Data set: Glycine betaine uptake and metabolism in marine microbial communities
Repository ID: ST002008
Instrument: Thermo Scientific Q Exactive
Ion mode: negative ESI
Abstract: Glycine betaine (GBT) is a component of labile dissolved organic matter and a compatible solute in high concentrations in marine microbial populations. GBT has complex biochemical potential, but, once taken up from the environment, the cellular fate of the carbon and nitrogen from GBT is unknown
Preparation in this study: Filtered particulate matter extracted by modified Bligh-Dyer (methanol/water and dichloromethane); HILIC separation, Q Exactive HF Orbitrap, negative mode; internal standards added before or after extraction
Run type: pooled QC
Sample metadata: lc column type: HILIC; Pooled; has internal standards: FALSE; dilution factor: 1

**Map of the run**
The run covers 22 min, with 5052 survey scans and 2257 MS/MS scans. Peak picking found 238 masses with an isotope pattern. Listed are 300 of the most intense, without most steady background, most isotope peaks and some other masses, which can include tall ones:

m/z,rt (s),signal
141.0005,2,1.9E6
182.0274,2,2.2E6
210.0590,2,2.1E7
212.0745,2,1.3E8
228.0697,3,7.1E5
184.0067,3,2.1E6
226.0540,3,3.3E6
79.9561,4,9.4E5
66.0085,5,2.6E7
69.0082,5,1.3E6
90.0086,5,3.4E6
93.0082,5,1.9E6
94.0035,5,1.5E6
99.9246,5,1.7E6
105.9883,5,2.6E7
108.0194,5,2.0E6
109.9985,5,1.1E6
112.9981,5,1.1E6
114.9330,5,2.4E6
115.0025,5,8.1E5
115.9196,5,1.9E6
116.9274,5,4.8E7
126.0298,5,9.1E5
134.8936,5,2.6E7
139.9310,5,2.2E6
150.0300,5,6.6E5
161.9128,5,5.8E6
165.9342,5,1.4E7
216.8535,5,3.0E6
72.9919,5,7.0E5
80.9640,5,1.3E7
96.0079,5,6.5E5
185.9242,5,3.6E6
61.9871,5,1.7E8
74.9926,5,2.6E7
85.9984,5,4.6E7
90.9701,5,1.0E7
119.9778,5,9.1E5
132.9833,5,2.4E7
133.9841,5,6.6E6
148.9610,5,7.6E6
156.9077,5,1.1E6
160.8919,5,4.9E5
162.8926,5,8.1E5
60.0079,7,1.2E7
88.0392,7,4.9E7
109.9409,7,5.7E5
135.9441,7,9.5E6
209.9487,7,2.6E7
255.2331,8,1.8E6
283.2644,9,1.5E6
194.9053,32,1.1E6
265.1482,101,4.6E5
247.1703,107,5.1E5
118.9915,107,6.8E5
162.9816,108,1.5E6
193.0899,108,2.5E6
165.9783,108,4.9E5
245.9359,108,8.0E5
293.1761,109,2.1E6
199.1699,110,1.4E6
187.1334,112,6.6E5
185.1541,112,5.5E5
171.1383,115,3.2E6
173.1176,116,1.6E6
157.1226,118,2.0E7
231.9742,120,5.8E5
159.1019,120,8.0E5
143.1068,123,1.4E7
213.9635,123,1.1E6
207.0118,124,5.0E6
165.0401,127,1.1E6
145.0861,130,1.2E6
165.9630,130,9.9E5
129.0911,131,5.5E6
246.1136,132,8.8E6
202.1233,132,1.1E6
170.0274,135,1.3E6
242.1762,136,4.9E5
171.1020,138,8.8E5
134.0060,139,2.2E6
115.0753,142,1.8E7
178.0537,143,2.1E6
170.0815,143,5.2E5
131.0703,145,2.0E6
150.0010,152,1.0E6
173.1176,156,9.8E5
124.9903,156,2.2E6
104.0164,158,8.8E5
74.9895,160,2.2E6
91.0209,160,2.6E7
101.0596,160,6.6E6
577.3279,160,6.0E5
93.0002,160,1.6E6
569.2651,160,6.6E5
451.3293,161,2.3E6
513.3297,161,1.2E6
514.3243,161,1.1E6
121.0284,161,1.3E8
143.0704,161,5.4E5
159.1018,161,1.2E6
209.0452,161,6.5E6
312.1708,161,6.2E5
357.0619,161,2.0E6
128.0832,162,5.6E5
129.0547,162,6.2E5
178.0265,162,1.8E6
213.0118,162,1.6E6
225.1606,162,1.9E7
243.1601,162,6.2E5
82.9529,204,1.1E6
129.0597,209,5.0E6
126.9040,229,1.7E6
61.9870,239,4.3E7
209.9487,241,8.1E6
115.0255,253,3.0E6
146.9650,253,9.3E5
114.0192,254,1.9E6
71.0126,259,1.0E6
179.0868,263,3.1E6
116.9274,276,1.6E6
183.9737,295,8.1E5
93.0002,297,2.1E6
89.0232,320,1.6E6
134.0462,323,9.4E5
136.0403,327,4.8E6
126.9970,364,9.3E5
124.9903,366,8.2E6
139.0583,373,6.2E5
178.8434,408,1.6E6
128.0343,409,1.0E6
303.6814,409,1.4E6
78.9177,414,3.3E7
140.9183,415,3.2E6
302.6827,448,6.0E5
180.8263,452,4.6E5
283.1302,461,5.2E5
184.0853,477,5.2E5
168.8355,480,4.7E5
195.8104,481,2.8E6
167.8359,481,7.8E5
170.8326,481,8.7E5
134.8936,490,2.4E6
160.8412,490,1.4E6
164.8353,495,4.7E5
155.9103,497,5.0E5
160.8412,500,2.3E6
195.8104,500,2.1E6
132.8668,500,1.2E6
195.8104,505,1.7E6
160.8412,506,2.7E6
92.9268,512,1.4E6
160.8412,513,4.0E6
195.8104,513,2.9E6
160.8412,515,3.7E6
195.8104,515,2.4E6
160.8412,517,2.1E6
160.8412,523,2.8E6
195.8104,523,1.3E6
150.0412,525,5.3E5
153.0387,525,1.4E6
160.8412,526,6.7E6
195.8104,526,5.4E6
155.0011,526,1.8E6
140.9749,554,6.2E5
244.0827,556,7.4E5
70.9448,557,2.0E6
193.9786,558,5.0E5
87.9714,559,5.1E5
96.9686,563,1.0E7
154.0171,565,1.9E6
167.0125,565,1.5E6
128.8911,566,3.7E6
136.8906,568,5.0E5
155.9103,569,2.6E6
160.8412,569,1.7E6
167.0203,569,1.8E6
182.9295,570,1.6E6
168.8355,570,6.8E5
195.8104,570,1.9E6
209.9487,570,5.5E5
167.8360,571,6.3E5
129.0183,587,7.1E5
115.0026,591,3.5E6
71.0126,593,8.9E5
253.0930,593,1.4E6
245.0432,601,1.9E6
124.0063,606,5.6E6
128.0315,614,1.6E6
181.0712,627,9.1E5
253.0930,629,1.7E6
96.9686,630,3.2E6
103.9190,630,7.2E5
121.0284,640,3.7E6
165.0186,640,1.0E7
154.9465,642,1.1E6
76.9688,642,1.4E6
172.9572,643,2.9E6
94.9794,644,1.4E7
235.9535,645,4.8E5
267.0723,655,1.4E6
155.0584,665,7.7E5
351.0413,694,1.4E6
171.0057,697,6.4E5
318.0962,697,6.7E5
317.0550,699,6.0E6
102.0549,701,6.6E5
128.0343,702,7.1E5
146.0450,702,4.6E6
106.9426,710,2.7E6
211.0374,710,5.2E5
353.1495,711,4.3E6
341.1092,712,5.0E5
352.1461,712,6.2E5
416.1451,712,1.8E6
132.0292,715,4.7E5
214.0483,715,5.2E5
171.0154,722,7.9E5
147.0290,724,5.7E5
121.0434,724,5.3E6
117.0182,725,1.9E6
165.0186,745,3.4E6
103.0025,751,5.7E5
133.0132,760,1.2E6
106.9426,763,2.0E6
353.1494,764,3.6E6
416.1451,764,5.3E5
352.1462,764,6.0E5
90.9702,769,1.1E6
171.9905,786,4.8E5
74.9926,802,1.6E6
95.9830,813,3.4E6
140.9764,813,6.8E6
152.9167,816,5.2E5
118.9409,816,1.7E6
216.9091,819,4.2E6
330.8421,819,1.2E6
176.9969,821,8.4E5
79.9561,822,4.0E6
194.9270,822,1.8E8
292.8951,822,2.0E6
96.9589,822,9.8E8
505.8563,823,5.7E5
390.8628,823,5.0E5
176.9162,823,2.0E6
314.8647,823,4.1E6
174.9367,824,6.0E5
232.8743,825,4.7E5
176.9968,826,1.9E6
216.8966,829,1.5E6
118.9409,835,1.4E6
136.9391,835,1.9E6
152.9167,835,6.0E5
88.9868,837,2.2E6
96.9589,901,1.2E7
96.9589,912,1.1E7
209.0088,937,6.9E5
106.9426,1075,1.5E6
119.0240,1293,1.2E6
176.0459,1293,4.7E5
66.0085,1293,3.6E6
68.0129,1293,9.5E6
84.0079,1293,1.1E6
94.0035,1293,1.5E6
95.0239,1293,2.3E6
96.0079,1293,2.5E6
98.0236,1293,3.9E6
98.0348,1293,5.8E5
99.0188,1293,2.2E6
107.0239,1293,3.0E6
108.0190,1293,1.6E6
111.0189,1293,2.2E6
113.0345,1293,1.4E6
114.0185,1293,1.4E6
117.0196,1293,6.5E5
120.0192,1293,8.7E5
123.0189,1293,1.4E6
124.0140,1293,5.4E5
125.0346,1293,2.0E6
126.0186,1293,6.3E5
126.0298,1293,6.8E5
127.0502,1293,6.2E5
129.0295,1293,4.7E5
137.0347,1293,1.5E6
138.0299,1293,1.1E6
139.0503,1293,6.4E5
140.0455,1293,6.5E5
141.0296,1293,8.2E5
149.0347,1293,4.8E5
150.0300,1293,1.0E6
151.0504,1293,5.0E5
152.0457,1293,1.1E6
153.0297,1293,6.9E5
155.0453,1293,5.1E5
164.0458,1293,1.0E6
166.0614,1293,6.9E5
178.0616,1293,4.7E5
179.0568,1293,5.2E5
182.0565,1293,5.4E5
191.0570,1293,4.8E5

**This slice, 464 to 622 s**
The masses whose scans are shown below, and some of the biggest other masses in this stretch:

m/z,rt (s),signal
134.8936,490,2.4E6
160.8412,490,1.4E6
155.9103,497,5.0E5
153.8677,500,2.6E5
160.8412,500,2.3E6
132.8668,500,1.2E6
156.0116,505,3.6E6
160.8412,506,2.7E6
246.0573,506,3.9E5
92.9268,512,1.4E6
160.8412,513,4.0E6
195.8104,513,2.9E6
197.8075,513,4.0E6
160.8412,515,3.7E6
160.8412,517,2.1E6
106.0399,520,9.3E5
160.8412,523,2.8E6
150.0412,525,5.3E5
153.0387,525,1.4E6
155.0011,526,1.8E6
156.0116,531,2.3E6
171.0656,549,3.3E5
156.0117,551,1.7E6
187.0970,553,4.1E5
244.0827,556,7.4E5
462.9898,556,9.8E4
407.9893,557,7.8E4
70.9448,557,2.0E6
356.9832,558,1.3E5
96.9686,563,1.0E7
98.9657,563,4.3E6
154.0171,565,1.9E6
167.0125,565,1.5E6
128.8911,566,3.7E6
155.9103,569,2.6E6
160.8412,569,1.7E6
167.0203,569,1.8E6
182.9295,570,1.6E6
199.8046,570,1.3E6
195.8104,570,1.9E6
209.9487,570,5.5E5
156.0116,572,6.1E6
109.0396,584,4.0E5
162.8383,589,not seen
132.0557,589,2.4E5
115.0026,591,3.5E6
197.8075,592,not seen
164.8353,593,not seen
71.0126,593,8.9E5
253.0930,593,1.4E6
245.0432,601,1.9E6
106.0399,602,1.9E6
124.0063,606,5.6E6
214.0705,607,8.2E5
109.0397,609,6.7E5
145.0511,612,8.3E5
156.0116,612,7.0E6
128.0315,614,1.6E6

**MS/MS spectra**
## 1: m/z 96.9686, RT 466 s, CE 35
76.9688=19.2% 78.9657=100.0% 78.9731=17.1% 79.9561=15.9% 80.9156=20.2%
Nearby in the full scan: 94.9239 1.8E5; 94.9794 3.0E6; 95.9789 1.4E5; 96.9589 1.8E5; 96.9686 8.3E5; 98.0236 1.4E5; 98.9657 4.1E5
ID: Likely inorganic or metal-containing ion.

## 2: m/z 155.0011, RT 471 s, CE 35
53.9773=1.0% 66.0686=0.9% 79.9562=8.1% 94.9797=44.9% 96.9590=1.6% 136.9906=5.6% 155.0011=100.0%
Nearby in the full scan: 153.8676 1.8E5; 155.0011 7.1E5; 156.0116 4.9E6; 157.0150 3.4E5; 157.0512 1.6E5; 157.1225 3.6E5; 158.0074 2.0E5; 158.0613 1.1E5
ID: The ion is C3H7O5S-. Likely class: Organic sulfonic acids and derivatives.
Peak formulas, by exact mass: m/z 94.9797 CH3O3S-; m/z 136.9906 C3H5O4S-; m/z 155.0011 precursor

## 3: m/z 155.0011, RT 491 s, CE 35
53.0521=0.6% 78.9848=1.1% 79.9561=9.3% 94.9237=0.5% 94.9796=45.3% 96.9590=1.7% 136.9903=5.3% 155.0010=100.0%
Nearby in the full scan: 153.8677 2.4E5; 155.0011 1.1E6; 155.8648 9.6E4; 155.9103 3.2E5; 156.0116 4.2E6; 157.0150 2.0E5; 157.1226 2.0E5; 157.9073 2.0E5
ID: The ion is C3H7O5S-.
Peak formulas, by exact mass: m/z 94.9796 CH3O3S-; m/z 136.9903 C3H5O4S-; m/z 155.0010 precursor

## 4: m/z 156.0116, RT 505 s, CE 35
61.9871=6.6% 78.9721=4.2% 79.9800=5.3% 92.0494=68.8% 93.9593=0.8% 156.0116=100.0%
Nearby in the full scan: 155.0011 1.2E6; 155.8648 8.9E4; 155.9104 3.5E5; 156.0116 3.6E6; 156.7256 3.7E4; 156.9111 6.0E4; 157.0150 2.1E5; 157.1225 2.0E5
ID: Formula C6H7NO2S ([M-H]-), rings plus double bonds: 4. No structure assigned.
Peak formulas, by exact mass: m/z 92.0494 C6H6N-; m/z 156.0116 precursor

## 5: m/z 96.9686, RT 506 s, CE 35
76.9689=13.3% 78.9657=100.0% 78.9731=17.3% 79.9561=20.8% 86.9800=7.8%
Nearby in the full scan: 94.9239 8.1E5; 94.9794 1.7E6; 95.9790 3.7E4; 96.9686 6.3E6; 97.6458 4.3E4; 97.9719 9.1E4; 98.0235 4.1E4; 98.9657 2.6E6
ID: Likely inorganic or metal-containing ion.

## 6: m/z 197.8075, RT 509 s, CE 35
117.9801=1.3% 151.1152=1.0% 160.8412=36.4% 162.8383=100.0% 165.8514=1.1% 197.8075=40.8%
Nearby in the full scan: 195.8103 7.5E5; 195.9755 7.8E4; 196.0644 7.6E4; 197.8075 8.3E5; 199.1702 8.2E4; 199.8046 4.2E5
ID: Likely inorganic or metal-containing ion.

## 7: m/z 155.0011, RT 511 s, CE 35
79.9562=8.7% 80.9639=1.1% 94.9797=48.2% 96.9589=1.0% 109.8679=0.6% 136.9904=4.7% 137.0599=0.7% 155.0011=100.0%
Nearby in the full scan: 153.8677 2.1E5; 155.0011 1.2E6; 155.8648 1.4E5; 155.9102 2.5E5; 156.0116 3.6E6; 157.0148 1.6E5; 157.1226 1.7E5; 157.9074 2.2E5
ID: The ion is C3H7O5S-. Likely class: Organic sulfonic acids and derivatives.
Peak formulas, by exact mass: m/z 94.9797 CH3O3S-; m/z 136.9904 C3H5O4S-; m/z 155.0011 precursor

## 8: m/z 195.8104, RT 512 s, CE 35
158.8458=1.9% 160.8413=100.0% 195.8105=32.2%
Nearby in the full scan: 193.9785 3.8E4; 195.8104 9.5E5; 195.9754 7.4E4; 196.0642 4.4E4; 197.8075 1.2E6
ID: Likely inorganic or metal-containing ion.

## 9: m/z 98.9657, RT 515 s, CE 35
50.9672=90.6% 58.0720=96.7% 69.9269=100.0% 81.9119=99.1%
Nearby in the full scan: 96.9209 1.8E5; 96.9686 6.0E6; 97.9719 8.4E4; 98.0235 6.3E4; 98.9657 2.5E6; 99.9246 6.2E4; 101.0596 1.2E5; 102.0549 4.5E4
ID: Likely inorganic or metal-containing ion.

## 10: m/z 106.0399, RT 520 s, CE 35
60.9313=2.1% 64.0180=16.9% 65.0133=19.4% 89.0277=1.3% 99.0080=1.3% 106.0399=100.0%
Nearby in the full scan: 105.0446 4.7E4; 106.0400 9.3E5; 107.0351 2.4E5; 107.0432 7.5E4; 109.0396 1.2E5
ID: Formula: undetermined. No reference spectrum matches.

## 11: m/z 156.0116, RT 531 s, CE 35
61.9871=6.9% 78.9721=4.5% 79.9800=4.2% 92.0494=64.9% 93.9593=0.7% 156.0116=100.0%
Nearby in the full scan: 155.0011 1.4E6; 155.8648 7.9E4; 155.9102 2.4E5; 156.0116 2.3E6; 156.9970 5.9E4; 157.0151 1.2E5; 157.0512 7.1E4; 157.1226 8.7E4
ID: Formula only (level 4): ion C6H6NO2S-; adduct uncertain.
Peak formulas, by exact mass: m/z 92.0494 C6H6N-; m/z 156.0116 precursor

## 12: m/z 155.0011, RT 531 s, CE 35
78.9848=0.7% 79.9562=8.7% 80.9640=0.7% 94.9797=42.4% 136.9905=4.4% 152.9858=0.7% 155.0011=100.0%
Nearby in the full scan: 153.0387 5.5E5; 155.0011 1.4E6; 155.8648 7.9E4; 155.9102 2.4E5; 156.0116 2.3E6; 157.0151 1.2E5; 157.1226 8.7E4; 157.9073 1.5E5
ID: The ion is C3H7O5S-. Likely class: Organic sulfonic acids and derivatives.
Peak formulas, by exact mass: m/z 94.9797 CH3O3S-; m/z 136.9905 C3H5O4S-; m/z 155.0011 precursor

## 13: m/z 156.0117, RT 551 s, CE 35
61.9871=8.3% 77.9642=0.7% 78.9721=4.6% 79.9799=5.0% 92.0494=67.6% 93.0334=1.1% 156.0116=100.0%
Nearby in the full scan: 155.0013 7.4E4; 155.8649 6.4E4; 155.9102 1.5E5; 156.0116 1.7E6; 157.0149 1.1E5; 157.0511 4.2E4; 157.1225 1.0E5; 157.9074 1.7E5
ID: Formula only (level 4): ion C6H6NO2S-; adduct uncertain.
Peak formulas, by exact mass: m/z 92.0494 C6H6N-; m/z 156.0116 precursor

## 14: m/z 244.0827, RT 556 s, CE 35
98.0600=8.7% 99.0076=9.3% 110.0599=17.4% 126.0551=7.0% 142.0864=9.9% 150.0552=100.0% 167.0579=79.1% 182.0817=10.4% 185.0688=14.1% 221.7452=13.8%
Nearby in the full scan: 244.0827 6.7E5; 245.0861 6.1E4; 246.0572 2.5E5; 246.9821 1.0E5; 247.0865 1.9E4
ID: Formula: undetermined. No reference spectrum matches.

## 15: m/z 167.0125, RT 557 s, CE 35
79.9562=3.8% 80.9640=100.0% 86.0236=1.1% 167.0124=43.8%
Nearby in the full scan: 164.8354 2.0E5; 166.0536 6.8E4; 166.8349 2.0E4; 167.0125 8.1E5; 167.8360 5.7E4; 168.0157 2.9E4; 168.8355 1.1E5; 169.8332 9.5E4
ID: Ion C3H7N2O4S-, likely [M-H]- of C3H8N2O4S; structure open.
Peak formulas, by exact mass: m/z 80.9640 HO3S-; m/z 167.0124 precursor
Candidates for C3H8N2O4S [M-H]-, with the chance of each: 2-amino-2-carbamoylethane-1-sulfonic acid, NC(=O)C(N)CS(=O)(=O)O 0.28; other 0.72

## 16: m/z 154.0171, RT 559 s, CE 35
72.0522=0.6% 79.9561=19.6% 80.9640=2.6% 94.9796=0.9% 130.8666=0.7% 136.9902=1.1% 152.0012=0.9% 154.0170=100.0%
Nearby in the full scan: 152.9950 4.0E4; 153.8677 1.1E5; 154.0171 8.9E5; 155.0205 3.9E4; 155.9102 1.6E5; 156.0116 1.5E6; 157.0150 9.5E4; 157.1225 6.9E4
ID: Likely inorganic or metal-containing ion.

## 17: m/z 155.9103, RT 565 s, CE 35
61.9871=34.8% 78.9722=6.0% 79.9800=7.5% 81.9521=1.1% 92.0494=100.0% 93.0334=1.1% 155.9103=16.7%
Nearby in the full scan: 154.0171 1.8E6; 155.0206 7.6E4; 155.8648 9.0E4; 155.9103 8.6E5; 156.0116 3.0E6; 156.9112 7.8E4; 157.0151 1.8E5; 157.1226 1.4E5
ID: Likely inorganic or metal-containing ion. The spectrum may be mixed.

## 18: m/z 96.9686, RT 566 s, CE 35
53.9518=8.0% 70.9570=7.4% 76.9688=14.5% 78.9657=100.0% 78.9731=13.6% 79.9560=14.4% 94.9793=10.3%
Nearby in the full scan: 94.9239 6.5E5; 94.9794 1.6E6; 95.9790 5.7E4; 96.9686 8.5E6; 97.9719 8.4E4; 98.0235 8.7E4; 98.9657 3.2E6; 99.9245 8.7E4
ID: Likely inorganic or metal-containing ion.

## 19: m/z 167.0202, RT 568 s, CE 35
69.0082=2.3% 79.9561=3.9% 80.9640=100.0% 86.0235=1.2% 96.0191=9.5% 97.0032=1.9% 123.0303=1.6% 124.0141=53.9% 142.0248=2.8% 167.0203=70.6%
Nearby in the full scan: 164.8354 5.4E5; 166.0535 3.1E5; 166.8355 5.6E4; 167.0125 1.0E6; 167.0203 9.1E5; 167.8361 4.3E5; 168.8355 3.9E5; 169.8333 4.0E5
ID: Precursor loses HNCO to 124.0141. Formula: undetermined. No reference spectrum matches. The spectrum may be mixed.

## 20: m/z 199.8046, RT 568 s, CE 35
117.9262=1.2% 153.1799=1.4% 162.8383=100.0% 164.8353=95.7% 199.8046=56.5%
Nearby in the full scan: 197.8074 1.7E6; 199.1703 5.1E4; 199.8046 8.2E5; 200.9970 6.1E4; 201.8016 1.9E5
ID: Likely inorganic or metal-containing ion.

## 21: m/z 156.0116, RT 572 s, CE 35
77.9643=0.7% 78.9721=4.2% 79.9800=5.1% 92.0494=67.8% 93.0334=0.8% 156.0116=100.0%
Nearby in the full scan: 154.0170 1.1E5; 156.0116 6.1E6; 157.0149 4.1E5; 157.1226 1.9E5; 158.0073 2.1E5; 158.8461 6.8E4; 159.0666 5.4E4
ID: Best formula C6H7NO2S as [M-H]-; not identified further.
Peak formulas, by exact mass: m/z 92.0494 C6H6N-; m/z 156.0116 precursor

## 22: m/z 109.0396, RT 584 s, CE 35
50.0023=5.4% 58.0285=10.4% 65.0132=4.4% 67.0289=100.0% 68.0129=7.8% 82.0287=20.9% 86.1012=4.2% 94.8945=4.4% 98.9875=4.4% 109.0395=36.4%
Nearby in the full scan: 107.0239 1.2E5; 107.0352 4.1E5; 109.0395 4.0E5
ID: Precursor loses HCN to 82.0287, C2H2O to 67.0289. Formula: undetermined. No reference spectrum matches.

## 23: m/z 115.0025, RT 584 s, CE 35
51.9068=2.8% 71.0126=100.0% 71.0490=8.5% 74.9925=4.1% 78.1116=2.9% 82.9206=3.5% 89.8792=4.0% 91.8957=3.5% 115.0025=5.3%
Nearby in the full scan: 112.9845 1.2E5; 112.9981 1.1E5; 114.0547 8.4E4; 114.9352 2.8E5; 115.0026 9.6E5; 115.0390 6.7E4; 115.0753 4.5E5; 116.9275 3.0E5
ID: Precursor loses CO2 to 71.0126. Formula: undetermined. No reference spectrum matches.

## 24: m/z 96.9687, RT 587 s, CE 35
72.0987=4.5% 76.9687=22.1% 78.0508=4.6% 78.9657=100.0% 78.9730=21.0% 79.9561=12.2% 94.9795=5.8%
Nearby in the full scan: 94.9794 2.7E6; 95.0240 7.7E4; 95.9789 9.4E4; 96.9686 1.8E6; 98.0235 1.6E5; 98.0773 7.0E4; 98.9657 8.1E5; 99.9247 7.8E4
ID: Likely inorganic or metal-containing ion.

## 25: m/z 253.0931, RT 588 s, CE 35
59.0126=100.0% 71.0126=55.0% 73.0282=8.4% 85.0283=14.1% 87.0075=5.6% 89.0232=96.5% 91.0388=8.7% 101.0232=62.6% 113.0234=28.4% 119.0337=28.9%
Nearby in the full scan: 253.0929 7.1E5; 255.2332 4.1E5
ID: Formula: undetermined. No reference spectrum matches.

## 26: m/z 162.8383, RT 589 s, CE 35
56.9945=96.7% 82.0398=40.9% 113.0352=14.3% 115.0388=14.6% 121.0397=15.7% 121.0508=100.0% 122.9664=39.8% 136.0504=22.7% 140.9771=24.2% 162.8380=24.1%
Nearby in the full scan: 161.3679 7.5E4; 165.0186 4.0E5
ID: Formula: undetermined. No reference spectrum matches.

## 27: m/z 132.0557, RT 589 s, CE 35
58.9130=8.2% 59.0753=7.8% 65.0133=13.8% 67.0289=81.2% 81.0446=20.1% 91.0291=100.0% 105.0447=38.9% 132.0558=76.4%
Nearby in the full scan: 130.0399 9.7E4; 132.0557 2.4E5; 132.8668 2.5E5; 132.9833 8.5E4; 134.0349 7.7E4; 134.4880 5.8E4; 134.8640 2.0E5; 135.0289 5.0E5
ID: Precursor loses HCN to 105.0447. Formula candidates: C7H6N3-, score 0.89. If right, neutral C7H7N3, [M-H]-. If C7H6N3-: peaks explained: 105.0447 C6H5N2-, 91.0291 C5H3N2-, 67.0289 C3H3N2-, 65.0133 C3HN2-. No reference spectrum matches.

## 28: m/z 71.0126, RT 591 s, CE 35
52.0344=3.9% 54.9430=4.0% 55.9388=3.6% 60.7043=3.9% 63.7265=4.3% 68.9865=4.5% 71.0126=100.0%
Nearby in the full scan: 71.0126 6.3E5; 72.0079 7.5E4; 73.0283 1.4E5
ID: Likely inorganic or metal-containing ion.

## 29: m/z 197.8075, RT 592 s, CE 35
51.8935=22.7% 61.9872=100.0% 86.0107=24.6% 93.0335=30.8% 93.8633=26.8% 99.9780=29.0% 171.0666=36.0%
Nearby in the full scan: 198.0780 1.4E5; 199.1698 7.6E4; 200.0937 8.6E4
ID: Likely inorganic or metal-containing ion.

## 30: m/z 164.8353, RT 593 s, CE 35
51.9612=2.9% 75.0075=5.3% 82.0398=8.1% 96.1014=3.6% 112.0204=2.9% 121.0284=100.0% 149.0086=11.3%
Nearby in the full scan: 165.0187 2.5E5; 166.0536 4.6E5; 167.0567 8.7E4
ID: Formula: undetermined. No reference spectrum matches.

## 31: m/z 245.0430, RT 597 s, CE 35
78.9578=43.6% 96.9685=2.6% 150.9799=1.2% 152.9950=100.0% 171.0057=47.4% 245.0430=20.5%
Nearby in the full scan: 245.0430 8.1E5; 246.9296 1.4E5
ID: Formula candidates: C7H10N4O4P-, score 0.25. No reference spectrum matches.

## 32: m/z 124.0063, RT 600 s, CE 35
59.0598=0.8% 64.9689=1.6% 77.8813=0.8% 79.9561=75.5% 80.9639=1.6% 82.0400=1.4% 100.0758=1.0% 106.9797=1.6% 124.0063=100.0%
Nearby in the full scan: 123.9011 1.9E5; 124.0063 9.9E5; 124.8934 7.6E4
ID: [M-H]- of C2H7NO3S: Taurine, NCCS(=O)(=O)O. Likely class: Organic sulfonic acids and derivatives.
Candidates for C2H7NO3S [M-H]-, with the chance of each: Taurine, NCCS(=O)(=O)O 0.97; other 0.03

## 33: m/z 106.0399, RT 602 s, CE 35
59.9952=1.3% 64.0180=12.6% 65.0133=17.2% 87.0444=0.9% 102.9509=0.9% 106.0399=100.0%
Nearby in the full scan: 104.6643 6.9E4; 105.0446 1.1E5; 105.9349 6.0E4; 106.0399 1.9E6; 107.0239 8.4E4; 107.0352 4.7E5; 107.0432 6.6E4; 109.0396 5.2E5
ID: Formula: undetermined. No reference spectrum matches.

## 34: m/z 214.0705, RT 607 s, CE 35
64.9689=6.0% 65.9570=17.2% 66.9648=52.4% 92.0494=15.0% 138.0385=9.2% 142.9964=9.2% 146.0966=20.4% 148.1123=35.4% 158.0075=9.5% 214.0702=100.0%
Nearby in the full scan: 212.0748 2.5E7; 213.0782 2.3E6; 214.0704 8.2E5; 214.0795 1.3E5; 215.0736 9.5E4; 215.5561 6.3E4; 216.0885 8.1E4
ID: Precursor loses C4H8 to 158.0075. Formula: undetermined. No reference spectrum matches.

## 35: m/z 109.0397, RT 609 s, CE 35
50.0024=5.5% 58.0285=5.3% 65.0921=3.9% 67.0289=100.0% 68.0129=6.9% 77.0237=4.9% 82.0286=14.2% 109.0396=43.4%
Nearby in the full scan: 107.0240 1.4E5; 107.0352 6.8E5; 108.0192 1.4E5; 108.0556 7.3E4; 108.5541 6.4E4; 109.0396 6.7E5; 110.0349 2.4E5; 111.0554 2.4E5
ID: Precursor loses HCN to 82.0286, C2H2O to 67.0289. Formula: undetermined. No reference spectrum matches.

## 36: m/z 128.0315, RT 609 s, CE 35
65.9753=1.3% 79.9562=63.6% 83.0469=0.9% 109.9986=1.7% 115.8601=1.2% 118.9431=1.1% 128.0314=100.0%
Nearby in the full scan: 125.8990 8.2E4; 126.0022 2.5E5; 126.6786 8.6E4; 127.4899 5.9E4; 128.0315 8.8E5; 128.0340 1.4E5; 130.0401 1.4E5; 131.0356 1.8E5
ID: Likely inorganic or metal-containing ion.

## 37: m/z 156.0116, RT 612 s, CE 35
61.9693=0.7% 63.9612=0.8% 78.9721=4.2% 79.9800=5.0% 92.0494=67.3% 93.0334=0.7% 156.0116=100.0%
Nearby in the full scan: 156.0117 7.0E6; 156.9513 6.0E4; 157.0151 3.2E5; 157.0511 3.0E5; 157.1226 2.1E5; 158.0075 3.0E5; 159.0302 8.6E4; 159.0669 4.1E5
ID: Formula only (level 4): C6H7NO2S, [M-H]-.
Peak formulas, by exact mass: m/z 92.0494 C6H6N-; m/z 156.0116 precursor

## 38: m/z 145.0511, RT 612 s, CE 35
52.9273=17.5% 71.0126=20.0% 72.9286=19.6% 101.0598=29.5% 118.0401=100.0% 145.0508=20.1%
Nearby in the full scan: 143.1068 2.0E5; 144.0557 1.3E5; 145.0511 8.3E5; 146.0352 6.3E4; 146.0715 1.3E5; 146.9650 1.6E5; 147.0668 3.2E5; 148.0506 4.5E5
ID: Best ion formula, uncertain: C7H5N4-.
Peak formulas, by exact mass: m/z 118.0401 C6H4N3-; m/z 145.0508 precursor

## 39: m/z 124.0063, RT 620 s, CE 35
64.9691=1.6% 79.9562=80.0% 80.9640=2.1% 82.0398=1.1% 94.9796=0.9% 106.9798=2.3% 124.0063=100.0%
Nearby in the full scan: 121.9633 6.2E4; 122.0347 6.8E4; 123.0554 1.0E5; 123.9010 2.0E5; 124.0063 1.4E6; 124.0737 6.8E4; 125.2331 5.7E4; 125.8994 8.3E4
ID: Likely inorganic or metal-containing ion.

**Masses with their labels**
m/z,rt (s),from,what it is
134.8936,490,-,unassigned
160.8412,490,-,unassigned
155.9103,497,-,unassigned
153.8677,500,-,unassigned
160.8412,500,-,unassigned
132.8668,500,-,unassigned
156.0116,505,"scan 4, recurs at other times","probably C6H7NO2S [M-H]- (perhaps background, or a peak's tail)"
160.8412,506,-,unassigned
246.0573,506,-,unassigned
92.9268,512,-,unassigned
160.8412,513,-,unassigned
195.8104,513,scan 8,probably an inorganic or metal-containing ion
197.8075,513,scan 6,probably an inorganic or metal-containing ion
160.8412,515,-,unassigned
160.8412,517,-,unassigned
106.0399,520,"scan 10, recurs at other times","unassigned (perhaps background, or a peak's tail)"
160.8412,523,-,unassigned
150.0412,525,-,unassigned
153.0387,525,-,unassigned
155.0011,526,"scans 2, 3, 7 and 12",C3H7O5S-
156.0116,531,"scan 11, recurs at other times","C6H6NO2S- (perhaps background, or a peak's tail)"
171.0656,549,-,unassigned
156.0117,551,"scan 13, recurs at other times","C6H6NO2S- (perhaps background, or a peak's tail)"
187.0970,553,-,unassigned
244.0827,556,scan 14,unassigned
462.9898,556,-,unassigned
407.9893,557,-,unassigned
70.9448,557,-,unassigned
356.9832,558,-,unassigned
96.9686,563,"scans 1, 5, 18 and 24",probably an inorganic or metal-containing ion
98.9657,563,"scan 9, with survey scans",probably an isotope peak of 96.9686
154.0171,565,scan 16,probably an inorganic or metal-containing ion
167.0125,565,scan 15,probably C3H8N2O4S [M-H]-
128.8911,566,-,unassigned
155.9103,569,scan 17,probably an inorganic or metal-containing ion
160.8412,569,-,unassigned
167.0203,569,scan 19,unassigned
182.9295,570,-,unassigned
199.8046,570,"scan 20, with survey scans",probably an isotope peak of 197.8075
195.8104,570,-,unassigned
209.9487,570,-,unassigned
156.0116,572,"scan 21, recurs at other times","probably C6H7NO2S [M-H]- (perhaps background, or a peak's tail)"
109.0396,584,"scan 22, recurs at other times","unassigned (perhaps background, or a peak's tail)"
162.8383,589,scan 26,unassigned
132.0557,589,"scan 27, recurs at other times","unassigned (perhaps background, or a peak's tail)"
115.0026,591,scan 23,unassigned
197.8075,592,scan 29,"probably an inorganic or metal-containing ion (not in the survey scan, so doubtful)"
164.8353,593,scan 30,unassigned
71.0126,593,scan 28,probably an inorganic or metal-containing ion
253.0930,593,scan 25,unassigned
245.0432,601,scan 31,unassigned
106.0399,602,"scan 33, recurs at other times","unassigned (perhaps background, or a peak's tail)"
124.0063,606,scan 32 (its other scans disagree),"Taurine, C2H7NO3S [M-H]-"
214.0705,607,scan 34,unassigned
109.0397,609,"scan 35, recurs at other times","unassigned (perhaps background, or a peak's tail)"
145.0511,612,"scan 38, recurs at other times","tentatively C7H5N4- (perhaps background, or a peak's tail)"
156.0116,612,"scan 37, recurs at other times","probably C6H7NO2S [M-H]- (perhaps background, or a peak's tail)"
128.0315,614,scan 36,probably an inorganic or metal-containing ion